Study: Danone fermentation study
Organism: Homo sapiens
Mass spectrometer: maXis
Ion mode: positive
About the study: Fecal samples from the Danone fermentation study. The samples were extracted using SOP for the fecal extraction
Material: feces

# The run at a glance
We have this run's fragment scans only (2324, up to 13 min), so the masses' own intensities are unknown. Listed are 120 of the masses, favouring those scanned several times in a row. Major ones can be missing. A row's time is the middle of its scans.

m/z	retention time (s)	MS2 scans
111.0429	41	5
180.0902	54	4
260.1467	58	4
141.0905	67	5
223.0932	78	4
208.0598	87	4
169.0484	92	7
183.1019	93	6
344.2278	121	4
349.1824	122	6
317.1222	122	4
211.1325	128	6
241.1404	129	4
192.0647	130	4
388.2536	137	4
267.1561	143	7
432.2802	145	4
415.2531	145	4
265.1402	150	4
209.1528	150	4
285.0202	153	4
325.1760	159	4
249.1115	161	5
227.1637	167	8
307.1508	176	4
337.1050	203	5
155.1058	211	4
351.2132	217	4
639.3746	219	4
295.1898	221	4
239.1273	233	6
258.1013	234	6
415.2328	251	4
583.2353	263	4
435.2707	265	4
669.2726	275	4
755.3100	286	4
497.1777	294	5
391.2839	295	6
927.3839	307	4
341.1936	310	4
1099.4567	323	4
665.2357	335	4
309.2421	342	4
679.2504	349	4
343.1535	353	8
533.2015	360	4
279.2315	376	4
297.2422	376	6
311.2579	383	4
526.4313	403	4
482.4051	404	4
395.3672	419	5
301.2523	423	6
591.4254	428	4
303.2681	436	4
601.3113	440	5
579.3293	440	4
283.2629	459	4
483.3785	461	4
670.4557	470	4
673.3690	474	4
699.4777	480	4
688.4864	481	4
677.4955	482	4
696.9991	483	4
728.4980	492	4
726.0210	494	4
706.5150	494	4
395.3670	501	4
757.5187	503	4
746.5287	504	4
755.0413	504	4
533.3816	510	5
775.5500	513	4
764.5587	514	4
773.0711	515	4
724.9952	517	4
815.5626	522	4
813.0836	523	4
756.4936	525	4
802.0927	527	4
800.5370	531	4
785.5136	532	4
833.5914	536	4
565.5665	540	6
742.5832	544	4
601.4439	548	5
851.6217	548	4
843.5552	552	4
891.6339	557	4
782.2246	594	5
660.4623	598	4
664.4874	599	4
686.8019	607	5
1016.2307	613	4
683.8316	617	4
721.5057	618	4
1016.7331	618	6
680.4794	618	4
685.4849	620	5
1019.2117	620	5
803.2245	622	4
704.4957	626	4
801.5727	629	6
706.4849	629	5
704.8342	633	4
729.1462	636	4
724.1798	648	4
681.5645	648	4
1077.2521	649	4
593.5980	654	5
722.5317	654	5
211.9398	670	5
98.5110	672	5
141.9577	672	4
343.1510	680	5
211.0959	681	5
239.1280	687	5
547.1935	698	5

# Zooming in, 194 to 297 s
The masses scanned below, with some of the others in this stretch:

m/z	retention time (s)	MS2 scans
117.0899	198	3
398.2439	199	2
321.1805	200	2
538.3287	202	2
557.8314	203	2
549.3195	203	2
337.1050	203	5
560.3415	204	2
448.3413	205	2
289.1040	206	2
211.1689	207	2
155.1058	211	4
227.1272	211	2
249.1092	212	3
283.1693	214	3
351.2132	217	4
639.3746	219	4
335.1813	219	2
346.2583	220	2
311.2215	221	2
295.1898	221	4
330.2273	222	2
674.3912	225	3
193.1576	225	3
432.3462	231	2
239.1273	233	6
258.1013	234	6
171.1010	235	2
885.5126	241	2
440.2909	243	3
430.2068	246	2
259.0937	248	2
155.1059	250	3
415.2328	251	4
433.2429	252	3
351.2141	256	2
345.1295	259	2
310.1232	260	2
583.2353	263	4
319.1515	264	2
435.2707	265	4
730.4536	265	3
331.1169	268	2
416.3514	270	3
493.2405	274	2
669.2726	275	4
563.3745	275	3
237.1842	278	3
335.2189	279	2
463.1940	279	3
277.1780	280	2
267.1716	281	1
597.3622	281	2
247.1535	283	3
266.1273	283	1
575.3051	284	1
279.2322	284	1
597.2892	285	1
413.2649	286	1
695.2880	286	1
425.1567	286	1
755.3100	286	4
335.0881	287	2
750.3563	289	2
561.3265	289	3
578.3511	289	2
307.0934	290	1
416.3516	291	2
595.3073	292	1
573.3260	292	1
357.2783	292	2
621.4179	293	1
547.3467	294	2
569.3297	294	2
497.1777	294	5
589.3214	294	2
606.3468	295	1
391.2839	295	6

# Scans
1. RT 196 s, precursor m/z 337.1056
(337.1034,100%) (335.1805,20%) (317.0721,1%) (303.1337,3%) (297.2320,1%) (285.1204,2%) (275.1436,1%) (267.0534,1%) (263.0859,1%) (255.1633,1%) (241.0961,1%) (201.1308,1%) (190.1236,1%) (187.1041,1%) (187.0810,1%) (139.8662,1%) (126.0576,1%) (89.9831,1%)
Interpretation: Best ion formula, uncertain: C18H18NaO5+. This scan alone may not settle the call.

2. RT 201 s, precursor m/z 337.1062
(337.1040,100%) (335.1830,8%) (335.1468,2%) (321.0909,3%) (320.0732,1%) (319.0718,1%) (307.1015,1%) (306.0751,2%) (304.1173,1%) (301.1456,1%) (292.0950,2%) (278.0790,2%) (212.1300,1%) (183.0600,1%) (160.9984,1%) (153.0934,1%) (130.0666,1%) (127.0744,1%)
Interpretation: Best ion formula, uncertain: C18H18NaO5+. This scan alone may not settle the call.

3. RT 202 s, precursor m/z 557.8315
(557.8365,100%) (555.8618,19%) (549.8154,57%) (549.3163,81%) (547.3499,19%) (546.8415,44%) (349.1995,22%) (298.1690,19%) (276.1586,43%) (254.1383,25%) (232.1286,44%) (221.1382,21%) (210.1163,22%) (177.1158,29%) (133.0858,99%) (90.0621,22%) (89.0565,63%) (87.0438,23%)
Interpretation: By mass alone: 133.0858 C6H13O3+, 87.0438 C4H7O2+. Often a marker: 133.0858 (polyethylene glycol unit); isomers are possible. No formula scored well. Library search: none.

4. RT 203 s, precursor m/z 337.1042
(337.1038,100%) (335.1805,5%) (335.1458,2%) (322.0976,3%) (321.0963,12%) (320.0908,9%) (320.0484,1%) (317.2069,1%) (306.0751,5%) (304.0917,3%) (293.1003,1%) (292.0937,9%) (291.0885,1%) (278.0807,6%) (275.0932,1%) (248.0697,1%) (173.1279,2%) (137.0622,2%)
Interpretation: Best ion formula, uncertain: C18H18NaO5+. This scan alone may not settle the call.

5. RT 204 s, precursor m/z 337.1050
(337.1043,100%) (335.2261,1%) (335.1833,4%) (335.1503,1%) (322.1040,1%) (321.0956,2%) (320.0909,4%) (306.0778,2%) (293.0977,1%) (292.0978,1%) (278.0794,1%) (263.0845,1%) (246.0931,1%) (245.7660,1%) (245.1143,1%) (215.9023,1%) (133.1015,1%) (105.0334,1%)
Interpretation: Best ion formula, uncertain: C18H18NaO5+. This scan alone may not settle the call.

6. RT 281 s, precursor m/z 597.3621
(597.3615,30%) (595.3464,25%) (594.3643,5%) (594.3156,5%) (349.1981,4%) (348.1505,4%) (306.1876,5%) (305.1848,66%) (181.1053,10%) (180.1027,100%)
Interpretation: Tentatively Stercobilinogen, CCC1C(=O)NC(Cc2[nH]c(Cc3[nH]c(CC4NC(=O)C(C)C4CC)c(C)c3CCC(=O)O)c(CCC(=O)O)c2C)C1C (C33H48N4O6, [M+H]+). Confidence 0.69. Likely class: Tetrapyrroles and derivatives.
Chance of each structure for C33H48N4O6 [M+H]+:
Stercobilinogen, CCC1C(=O)NC(Cc2[nH]c(Cc3[nH]c(CC4NC(=O)C(C)C4CC)c(C)c3CCC(=O)O)c(CCC(=O)O)c2C)C1C 0.69
not listed 0.31
Annotated peaks:
m/z 180.1027 C10H14NO2+
m/z 305.1848 C17H25N2O3+
m/z 597.3615 C33H49N4O6+ precursor

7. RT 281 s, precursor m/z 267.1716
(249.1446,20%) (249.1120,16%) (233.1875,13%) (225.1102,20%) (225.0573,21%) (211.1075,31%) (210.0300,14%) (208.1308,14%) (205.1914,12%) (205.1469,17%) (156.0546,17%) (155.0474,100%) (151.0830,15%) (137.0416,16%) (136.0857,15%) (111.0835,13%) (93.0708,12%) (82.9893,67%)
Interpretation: Best ion formula, uncertain: C12H28O4P+.

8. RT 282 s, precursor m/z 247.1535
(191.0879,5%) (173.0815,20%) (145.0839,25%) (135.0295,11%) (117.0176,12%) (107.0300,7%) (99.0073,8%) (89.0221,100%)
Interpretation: The ion is C12H23O5+. This scan alone may not settle the call.

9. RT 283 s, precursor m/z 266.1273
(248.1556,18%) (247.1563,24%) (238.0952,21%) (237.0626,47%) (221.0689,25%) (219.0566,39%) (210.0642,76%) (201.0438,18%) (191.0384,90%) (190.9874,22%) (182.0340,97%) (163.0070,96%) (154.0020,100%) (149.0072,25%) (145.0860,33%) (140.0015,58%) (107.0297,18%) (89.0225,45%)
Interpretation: Mass differences fit C2H4 to 238.0952, C2H7N to 221.0689, C4H8 to 210.0642. By mass alone: 145.0860 C7H13O3+, 89.0225 C3H5O3+. No formula scored well. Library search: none.

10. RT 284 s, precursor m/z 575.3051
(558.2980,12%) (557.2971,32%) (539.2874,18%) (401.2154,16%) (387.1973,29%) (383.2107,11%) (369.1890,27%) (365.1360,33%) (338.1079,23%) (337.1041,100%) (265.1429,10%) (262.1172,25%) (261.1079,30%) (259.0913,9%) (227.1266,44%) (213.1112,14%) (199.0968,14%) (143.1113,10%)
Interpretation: Best ion formula, uncertain: C28H47O12+. This scan alone may not settle the call. Much of the strong signal is not assigned to this ion.

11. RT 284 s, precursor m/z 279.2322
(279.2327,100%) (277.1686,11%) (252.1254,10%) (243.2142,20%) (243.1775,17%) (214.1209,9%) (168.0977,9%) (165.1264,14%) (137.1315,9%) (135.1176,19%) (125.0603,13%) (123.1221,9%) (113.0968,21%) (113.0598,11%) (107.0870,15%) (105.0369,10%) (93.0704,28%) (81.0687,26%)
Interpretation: The ion is C18H31O2+.

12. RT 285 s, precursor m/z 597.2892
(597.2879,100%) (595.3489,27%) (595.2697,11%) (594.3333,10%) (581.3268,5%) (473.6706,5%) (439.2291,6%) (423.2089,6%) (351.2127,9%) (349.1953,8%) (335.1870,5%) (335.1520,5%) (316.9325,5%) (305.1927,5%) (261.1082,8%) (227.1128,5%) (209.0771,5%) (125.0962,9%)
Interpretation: Best ion formula, uncertain: C28H46NaO12+. Another ion of the same compound would help confirm this.

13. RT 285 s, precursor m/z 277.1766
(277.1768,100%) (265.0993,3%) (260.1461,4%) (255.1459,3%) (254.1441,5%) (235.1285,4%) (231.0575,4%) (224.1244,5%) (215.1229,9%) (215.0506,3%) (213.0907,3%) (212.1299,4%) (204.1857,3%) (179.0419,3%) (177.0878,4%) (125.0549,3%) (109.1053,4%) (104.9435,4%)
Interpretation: Best ion formula, uncertain: C15H26NaO3+. This scan alone may not settle the call.

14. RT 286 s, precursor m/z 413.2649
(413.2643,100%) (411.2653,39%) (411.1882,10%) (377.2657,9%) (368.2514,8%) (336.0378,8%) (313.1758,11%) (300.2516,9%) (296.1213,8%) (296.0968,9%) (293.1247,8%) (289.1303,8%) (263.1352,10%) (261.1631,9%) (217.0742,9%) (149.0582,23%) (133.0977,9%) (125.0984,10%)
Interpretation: Best ion formula, uncertain: C24H38NaO4+. This scan alone may not settle the call.

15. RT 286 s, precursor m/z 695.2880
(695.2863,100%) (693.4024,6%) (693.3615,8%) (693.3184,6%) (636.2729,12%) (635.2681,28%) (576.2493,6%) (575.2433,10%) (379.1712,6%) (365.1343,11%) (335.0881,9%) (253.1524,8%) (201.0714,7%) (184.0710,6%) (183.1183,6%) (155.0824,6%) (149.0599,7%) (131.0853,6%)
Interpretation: Mass differences fit C2H4O2 to 635.2681. By mass alone: 131.0853 C10H11+. No formula scored well. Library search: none.

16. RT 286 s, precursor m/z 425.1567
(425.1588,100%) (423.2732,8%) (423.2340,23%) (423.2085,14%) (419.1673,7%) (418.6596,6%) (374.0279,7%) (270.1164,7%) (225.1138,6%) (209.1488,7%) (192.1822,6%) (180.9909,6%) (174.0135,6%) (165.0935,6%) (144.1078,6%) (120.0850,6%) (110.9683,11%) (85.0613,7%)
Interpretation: Best ion formula, uncertain: C22H26NaO7+. This scan alone may not settle the call.

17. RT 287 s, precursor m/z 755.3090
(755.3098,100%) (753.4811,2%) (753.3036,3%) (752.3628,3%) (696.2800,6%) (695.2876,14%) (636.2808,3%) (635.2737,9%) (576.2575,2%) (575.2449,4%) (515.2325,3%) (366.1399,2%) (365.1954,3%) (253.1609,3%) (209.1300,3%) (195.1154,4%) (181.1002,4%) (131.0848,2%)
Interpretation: Best ion formula, uncertain: C34H52NaO17+. This scan alone may not settle the call. Confidence 0.85.
Annotated peaks:
m/z 131.0848 C10H11+
m/z 181.1002 C14H13+
m/z 195.1154 C15H15+
m/z 365.1954 C20H29O6+
m/z 366.1399 C29H18+•
m/z 575.2449 C28H40NaO11+
m/z 695.2876 C32H48NaO15+
m/z 755.3098 C34H52NaO17+ precursor

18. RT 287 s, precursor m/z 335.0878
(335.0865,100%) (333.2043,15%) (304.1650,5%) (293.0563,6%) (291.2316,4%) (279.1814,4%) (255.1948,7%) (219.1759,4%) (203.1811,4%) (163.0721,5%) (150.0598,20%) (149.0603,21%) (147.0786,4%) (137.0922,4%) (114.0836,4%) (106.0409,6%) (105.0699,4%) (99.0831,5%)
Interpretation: The ion is C18H16NaO5+. Another ion of the same compound would help confirm this.

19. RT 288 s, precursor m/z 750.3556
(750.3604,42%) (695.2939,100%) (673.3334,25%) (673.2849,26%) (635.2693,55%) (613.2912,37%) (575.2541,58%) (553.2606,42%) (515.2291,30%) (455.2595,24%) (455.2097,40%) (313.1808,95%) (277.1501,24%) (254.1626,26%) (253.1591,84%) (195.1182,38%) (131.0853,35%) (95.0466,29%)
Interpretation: Best ion formula, uncertain: C34H56NO17+. Another ion of the same compound would help confirm this. Confidence 0.73.
Annotated peaks:
m/z 131.0853 C10H11+
m/z 253.1591 C18H21O+
m/z 313.1808 C20H25O3+
m/z 455.2097 C19H35O12+
m/z 553.2606 C28H41O11+
m/z 575.2541 C23H43O16+
m/z 613.2912 C26H47NO15+•
m/z 635.2693 C32H43O13+
m/z 673.3334 C32H51NO14+•
m/z 750.3604 C34H56NO17+ precursor

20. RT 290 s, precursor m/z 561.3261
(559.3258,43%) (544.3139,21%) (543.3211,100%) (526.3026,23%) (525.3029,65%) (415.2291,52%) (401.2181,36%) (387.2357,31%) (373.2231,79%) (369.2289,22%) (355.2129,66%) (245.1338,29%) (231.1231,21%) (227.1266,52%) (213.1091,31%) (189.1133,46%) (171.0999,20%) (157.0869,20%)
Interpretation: The ion is C28H49O11+. This scan alone may not settle the call.

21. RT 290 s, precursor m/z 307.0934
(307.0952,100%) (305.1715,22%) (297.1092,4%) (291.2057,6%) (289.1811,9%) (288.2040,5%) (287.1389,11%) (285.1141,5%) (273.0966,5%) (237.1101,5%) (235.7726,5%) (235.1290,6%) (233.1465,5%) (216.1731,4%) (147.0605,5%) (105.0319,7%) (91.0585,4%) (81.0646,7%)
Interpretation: Best ion formula, uncertain: C17H16NaO4+. This scan alone may not settle the call.

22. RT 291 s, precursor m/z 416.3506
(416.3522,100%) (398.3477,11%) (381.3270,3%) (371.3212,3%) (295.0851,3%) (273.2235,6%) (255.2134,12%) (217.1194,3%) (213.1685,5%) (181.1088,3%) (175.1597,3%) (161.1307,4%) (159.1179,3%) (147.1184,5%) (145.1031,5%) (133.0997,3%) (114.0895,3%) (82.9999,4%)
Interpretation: Best ion formula, uncertain: C27H46NO2+.

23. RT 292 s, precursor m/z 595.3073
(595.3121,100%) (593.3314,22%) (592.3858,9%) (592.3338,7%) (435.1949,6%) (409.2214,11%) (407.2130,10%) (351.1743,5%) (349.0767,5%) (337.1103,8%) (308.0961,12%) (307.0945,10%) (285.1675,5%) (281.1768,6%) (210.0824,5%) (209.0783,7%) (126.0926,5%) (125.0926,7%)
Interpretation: Best ion formula, uncertain: C32H41N4O7+. The selected precursor is its M+2 isotope peak.

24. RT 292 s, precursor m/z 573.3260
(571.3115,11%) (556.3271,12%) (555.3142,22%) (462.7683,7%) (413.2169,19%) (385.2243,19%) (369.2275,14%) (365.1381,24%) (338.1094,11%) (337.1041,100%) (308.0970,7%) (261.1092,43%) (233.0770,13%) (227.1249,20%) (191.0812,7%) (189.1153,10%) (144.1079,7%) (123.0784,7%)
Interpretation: Mass differences fit H2O to 555.3142. No formula scored well. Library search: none.

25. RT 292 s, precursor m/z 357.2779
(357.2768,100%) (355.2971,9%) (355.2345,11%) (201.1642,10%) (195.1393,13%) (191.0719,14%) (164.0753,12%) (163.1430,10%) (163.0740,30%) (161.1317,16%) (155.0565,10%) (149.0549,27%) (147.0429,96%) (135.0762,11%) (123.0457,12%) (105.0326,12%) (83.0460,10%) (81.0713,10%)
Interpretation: The ion is C24H37O2+. This scan alone may not settle the call.

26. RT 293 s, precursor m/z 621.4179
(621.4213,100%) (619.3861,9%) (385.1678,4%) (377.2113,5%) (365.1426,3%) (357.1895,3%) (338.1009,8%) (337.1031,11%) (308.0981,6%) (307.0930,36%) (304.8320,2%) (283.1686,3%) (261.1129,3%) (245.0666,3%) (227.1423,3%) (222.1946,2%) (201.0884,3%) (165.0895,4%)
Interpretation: The ion is C30H62NaO11+. Another ion of the same compound would help confirm this.

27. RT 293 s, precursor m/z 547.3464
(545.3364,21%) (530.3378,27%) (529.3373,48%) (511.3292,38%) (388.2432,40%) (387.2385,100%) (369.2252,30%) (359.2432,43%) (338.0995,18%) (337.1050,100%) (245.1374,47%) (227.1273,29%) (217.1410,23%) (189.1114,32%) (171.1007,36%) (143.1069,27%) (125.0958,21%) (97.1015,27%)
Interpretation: Best ion formula, uncertain: C28H51O10+.
Annotated peaks:
m/z 97.1015 C7H13+
m/z 125.0958 C8H13O+
m/z 143.1069 C8H15O2+
m/z 171.1007 C9H15O3+
m/z 189.1114 C9H17O4+
m/z 227.1273 C12H19O4+
m/z 245.1374 C12H21O5+
m/z 359.2432 C19H35O6+
m/z 369.2252 C20H33O6+
m/z 387.2385 C20H35O7+
m/z 529.3373 C28H49O9+

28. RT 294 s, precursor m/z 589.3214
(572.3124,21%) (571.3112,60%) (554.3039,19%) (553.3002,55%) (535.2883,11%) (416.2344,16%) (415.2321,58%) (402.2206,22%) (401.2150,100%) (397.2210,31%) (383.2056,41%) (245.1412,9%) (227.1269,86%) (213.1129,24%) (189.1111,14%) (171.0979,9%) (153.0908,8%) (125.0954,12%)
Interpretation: Best ion formula, uncertain: C29H49O12+.
Annotated peaks:
m/z 125.0954 C8H13O+
m/z 153.0908 C9H13O2+
m/z 189.1111 C9H17O4+
m/z 213.1129 C11H17O4+
m/z 227.1269 C12H19O4+
m/z 383.2056 C20H31O7+
m/z 397.2210 C21H33O7+
m/z 401.2150 C20H33O8+
m/z 415.2321 C21H35O8+
m/z 535.2883 C29H43O9+
m/z 553.3002 C29H45O10+
m/z 571.3112 C29H47O11+

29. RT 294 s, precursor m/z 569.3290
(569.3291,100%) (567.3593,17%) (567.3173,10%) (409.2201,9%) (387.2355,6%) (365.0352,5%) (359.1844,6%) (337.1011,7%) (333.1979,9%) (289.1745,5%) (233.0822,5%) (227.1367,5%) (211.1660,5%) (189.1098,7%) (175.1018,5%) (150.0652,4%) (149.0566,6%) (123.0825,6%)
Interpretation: Best ion formula, uncertain: C28H50NaO10+. Another ion of the same compound would help confirm this.

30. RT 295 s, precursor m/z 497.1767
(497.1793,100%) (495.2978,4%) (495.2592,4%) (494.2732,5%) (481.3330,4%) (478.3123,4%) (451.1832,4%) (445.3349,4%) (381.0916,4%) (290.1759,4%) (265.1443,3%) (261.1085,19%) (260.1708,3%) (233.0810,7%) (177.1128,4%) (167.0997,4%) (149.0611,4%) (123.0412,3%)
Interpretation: Best ion formula, uncertain: C25H30NaO9+. This scan alone may not settle the call.

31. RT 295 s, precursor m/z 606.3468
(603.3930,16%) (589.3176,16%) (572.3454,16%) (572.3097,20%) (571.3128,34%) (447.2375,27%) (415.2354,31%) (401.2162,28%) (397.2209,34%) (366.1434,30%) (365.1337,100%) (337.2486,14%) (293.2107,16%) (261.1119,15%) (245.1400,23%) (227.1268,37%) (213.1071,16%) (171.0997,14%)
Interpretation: Best ion formula, uncertain: C29H52NO12+. This scan alone may not settle the call.

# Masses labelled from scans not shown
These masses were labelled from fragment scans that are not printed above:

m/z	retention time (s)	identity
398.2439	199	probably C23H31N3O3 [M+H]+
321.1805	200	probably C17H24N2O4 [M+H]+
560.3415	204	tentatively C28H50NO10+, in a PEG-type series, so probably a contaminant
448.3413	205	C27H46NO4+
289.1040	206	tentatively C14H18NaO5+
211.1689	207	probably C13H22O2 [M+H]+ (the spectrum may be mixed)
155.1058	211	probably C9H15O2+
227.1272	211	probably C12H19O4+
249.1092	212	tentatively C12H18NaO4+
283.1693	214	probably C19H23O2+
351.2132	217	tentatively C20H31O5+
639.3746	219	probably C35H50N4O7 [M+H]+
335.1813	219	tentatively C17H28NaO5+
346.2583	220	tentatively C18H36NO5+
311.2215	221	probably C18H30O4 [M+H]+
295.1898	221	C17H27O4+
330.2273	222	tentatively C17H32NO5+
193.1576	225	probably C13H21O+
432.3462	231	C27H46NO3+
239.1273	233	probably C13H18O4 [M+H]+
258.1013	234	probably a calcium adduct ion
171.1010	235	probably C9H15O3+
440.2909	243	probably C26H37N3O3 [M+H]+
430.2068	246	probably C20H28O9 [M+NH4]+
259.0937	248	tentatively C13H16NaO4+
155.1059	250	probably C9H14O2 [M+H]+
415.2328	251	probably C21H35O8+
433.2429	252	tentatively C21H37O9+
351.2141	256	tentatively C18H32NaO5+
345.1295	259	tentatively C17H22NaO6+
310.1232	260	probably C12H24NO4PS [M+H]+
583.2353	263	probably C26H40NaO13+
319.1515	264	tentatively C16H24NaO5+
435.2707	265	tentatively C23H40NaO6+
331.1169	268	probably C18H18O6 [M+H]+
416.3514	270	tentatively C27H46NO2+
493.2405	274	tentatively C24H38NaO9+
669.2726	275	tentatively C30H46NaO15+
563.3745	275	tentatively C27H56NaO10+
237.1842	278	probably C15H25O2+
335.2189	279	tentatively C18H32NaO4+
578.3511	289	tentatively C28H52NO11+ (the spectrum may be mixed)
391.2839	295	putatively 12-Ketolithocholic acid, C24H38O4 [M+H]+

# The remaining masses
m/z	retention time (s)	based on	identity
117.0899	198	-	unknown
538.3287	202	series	probably a PEG-type polymer or detergent, in a series 44.026 Da apart in neutral mass
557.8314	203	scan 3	unknown
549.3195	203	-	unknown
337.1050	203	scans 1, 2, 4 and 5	tentatively C18H18NaO5+
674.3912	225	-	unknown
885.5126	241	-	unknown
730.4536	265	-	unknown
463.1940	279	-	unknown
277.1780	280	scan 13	tentatively C15H26NaO3+
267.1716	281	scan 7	tentatively C12H28O4P+
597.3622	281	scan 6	tentatively Stercobilinogen, C33H48N4O6 [M+H]+
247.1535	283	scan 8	probably C12H23O5+
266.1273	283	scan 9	unknown
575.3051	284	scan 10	tentatively C28H47O12+ (the spectrum may be mixed)
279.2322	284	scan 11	probably C18H31O2+
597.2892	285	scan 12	tentatively C28H46NaO12+
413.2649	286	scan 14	tentatively C24H38NaO4+
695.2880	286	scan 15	unknown
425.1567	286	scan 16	tentatively C22H26NaO7+
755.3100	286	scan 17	tentatively C34H52NaO17+
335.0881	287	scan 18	probably C18H16NaO5+
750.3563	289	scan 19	tentatively C34H56NO17+
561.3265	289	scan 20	probably C28H49O11+
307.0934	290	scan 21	tentatively C17H16NaO4+
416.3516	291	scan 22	tentatively C27H46NO2+
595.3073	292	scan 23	perhaps an isotope peak of C32H41N4O7+
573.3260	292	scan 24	unknown
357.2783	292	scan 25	probably C24H37O2+
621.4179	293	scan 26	probably C30H62NaO11+
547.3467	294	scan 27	tentatively C28H51O10+
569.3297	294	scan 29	tentatively C28H50NaO10+
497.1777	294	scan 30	tentatively C25H30NaO9+
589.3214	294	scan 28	tentatively C29H49O12+
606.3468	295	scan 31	tentatively C29H52NO12+